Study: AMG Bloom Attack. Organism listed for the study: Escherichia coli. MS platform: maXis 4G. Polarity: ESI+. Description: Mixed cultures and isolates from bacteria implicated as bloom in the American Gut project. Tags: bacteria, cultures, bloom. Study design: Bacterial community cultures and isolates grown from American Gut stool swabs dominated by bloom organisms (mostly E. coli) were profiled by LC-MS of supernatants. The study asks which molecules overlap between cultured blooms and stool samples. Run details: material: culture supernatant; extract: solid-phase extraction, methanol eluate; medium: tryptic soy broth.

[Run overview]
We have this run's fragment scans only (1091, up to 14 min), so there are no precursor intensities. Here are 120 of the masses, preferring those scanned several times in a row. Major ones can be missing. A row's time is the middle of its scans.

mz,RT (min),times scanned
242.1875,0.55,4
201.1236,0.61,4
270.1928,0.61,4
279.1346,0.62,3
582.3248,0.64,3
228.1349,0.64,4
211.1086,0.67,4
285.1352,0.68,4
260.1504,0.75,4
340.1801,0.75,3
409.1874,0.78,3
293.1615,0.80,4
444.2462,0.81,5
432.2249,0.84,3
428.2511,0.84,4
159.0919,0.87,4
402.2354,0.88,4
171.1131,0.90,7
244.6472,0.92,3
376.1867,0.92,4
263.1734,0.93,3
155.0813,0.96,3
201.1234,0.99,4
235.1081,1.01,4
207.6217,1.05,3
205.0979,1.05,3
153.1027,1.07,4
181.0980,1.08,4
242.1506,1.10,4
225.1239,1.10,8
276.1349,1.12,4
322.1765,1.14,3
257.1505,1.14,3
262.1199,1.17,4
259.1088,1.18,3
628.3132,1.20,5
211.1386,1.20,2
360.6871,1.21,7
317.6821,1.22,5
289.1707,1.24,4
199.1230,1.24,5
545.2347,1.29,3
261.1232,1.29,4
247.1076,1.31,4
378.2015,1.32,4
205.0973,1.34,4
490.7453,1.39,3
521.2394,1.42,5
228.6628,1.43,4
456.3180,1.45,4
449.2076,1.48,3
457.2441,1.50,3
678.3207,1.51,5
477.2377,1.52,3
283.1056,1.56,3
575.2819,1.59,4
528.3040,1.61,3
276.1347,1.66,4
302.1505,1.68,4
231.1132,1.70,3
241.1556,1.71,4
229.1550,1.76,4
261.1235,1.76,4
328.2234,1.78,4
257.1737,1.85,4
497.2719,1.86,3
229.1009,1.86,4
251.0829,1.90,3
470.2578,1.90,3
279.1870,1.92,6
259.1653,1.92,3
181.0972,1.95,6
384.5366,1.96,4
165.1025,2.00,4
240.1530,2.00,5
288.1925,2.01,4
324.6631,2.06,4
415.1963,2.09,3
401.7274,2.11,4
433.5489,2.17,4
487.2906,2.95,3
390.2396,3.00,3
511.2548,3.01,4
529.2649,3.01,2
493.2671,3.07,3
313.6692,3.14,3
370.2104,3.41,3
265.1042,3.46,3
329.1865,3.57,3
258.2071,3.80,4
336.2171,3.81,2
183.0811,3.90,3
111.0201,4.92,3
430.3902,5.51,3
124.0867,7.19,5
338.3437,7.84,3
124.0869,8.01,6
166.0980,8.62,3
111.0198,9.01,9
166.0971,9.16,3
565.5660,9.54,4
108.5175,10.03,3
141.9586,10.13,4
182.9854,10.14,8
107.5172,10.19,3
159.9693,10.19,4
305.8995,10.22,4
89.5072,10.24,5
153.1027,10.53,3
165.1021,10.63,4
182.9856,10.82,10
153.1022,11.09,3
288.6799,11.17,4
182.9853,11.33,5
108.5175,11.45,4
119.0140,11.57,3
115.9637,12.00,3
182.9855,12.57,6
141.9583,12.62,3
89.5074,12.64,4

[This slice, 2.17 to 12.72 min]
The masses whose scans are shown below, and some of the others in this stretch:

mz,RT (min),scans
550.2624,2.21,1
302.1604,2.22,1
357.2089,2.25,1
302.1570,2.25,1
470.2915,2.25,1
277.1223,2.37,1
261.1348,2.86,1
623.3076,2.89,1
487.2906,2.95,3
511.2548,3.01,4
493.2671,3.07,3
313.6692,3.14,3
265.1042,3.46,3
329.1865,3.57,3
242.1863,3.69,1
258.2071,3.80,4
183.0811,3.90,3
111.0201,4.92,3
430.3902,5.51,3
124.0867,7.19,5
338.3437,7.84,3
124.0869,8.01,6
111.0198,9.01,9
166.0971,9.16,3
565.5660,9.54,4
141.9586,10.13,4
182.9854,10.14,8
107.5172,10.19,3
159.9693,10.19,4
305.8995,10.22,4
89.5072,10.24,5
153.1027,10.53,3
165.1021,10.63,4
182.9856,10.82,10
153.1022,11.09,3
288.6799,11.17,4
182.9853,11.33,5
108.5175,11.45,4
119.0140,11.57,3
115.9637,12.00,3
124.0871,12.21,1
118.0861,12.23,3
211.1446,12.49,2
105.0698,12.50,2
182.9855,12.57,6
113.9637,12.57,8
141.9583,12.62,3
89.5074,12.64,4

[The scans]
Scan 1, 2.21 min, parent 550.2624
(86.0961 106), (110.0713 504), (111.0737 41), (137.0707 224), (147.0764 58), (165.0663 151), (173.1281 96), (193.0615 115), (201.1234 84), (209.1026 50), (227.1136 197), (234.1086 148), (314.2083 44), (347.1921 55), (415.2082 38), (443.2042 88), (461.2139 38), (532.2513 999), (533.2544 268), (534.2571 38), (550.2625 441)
Precursor loses H2O to 532.2513. Small ions: 86.0961 C5H12N+. Ranked ion formulas (unconfirmed): C23H40N3O12+, score 0.24.

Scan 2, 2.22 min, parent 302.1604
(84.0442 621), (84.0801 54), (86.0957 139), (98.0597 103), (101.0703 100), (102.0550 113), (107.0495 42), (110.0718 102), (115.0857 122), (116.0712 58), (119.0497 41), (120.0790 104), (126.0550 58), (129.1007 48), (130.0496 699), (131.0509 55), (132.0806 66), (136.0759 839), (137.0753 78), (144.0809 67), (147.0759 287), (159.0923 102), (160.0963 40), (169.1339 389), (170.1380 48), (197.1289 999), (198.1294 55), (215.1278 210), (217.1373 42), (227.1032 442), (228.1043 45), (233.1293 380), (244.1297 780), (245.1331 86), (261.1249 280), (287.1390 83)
Small ions: 144.0809 C10H10N+, 116.0712 C5H10NO2+, 115.0857 C5H11N2O+, 102.0550 C4H8NO2+, 101.0703 C4H9N2O+, 86.0957 C5H12N+, 84.0801 C5H10N+. Ranked ion formulas (unconfirmed): C15H20N5O2+, score 0.32.

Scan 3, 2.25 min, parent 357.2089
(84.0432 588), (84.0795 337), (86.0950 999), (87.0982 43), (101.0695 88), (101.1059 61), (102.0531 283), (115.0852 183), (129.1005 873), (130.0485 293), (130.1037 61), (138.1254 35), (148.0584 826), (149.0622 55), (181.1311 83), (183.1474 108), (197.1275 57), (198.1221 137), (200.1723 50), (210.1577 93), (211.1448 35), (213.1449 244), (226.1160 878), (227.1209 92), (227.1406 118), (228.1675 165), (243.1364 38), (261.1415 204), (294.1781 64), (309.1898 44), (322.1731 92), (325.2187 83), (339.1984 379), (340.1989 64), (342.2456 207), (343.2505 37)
Ion C16H29N4O5+, likely [M+H]+ of C16H28N4O5; structure open.
Peak formulas, by exact mass:
- 322.1731 C16H24N3O4+ (loss of H2O + NH3)
- 309.1898 C15H25N4O3+ (loss of CH4O2)
- 294.1781 C15H24N3O3+ (loss of CH5NO2)
- 227.1406 C11H19N2O3+
- 198.1221 C9H16N3O2+
- 197.1275 C10H17N2O2+
- 183.1474 C10H19N2O+
- 181.1311 C5H17N4O3+
- 129.1005 C6H13N2O+
- 115.0852 C5H11N2O+
- 101.1059 C5H13N2+
- 101.0695 C4H9N2O+
- 86.0950 C5H12N+
- 84.0795 C5H10N+

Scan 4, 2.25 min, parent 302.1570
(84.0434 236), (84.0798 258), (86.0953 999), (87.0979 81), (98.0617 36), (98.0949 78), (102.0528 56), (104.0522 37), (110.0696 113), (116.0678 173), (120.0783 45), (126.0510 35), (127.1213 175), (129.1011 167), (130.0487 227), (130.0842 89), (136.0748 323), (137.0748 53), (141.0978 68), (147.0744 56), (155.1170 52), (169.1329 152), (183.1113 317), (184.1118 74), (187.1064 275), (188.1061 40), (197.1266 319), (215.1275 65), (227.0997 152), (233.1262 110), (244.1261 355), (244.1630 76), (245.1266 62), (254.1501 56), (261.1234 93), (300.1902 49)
Small ions: 98.0949 C6H12N+, 86.0953 C5H12N+, 84.0798 C5H10N+. Possible markers: 86.0953 (leucine or isoleucine immonium), 84.0798 (lysine or pipecolate immonium).

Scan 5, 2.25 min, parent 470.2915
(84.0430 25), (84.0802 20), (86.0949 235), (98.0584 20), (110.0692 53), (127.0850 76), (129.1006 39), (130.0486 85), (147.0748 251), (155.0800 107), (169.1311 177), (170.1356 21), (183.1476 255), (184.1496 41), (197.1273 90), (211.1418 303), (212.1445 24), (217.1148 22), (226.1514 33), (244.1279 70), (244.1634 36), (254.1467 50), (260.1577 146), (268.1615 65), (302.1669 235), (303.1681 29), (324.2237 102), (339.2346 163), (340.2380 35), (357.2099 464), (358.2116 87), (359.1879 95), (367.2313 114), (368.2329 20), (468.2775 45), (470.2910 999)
Small ions: 147.0748 C5H11N2O3+, 86.0949 C5H12N+. Possible markers: 86.0949 (leucine or isoleucine immonium).

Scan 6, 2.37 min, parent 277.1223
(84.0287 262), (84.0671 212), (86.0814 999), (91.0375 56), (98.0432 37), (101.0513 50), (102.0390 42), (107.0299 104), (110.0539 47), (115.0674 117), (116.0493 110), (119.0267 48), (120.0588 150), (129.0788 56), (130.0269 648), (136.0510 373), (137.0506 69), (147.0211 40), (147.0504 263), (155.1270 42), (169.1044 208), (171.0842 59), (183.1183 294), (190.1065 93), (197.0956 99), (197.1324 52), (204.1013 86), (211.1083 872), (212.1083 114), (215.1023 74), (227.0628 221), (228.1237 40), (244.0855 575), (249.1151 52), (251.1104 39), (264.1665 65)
Precursor loses C6H10O5 to 115.0674. Small ions: 91.0375 C3H7O3+.

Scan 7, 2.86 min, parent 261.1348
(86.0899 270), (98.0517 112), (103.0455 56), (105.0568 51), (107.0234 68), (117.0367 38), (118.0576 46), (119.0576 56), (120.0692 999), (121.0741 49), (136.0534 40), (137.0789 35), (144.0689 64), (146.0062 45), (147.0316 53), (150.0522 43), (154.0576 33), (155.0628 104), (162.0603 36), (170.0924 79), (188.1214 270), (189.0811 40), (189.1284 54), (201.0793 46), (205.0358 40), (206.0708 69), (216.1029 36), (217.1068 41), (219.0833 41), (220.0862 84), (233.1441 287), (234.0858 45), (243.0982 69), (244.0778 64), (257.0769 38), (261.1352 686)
Ranked ion formulas (unconfirmed): C13H17N4O2+, score 0.12.

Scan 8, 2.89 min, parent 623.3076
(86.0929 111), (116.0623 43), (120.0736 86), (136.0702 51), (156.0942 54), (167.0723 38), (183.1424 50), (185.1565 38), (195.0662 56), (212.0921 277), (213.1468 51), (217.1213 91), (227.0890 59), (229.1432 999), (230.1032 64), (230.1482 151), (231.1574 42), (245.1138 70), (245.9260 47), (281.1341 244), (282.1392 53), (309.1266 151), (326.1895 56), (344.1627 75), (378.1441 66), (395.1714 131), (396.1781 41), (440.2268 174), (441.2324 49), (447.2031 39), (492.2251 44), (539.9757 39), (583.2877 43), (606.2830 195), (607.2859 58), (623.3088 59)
Precursor loses NH3 to 606.2830. Ranked ion formulas (unconfirmed): C33H43N4O8+, score 0.30.

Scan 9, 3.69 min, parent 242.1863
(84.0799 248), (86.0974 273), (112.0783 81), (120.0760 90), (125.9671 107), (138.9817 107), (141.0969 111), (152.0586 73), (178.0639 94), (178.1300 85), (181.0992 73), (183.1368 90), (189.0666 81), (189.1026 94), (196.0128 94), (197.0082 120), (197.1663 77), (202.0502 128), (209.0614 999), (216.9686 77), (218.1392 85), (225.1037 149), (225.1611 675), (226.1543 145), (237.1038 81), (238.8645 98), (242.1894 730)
Precursor loses NH3 to 225.1611. Small ions: 86.0974 C5H12N+, 84.0799 C5H10N+. Possible markers: 86.0974 (leucine or isoleucine immonium), 84.0799 (lysine or pipecolate immonium).

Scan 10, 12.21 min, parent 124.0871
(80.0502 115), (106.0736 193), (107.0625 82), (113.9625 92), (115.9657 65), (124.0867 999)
Best ion formula, uncertain: C6H10N3+.

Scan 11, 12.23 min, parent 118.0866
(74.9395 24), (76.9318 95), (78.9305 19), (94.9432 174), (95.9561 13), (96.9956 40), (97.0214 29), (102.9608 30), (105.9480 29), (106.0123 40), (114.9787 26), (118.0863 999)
Best ion formula, uncertain: C5H12NO2+. A better scan would help confirm this.

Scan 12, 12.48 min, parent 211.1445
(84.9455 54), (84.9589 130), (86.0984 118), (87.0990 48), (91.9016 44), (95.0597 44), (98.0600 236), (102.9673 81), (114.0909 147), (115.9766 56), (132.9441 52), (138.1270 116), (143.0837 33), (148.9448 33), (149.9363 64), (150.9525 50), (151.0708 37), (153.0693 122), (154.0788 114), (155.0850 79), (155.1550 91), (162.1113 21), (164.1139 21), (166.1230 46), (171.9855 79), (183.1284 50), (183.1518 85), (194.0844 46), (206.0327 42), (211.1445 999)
Tentatively Cyclo(proline-leucine), CC(C)CC1NC(=O)C2CCCN2C1=O or a related isomer (C11H18N2O2, [M+H]+).

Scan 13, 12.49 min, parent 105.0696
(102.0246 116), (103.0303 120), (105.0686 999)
The ion is C8H9+. A better scan would help confirm this.

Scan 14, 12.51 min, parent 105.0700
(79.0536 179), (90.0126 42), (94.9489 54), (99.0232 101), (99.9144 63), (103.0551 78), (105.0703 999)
Best ion formula, uncertain: C8H9+.

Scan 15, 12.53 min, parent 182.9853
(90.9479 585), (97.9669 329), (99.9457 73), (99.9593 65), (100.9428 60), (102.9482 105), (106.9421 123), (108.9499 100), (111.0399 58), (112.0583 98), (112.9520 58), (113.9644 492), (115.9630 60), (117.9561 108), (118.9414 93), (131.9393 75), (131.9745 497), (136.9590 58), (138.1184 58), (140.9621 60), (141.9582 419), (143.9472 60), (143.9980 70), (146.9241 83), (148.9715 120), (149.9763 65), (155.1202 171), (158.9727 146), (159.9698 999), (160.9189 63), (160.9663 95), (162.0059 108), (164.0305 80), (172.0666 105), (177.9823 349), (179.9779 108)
Reads as inorganic or metal-containing ion. A better scan would help confirm this.

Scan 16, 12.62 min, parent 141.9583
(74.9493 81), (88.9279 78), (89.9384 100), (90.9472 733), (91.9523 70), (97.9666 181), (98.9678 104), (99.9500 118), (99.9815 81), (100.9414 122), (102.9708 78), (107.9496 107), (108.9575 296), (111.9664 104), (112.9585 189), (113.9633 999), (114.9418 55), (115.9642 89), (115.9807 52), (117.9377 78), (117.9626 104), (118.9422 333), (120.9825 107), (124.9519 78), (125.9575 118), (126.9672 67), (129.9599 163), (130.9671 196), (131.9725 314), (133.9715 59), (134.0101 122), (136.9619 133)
Reads as inorganic or metal-containing ion.

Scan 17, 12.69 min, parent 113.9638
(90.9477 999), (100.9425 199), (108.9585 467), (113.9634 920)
Probably not a sample metabolite as such: iron adduct ion, FeC2H4NO+.

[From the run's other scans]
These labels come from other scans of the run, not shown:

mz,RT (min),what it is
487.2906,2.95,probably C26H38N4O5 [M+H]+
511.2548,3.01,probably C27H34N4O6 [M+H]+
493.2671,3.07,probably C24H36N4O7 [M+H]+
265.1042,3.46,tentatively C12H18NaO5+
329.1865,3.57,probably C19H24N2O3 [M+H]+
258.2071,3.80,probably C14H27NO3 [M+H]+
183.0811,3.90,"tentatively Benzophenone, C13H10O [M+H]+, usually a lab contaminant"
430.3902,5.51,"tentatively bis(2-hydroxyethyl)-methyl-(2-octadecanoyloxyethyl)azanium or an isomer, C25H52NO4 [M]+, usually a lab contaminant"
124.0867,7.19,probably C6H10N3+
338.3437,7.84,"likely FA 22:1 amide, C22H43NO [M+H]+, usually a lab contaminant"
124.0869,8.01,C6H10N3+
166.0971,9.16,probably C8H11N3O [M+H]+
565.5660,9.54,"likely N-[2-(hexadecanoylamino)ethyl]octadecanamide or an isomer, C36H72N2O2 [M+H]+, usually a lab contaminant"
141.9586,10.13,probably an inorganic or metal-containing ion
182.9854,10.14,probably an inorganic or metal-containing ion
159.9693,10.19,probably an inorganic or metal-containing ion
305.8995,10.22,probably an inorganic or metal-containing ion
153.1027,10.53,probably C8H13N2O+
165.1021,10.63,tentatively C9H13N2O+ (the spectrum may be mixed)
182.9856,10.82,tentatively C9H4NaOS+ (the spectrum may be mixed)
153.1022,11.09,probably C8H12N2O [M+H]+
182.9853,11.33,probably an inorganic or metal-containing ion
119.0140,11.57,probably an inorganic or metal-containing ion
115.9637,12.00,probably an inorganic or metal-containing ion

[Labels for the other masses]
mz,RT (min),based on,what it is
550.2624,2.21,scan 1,no label
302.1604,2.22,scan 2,no label
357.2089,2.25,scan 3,probably C16H28N4O5 [M+H]+
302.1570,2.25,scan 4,no label
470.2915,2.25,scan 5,no label
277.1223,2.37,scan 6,no label
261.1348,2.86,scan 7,no label
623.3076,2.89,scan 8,no label
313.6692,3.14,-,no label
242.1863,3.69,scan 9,no label
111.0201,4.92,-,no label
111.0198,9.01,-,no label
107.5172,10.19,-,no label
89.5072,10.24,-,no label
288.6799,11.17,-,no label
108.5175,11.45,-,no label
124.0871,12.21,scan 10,tentatively C6H10N3+
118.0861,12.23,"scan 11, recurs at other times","tentatively C5H12NO2+ (perhaps background, or a peak's tail)"
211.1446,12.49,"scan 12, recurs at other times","tentatively Cyclo(proline-leucine) or an isomer, C11H18N2O2 [M+H]+ (perhaps background, or a peak's tail)"
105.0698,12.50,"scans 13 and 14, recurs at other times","probably C8H9+ (perhaps background, or a peak's tail)"
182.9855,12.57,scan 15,probably an inorganic or metal-containing ion
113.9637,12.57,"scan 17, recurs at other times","probably an iron adduct ion (perhaps background, or a peak's tail)"
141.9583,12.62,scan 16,probably an inorganic or metal-containing ion
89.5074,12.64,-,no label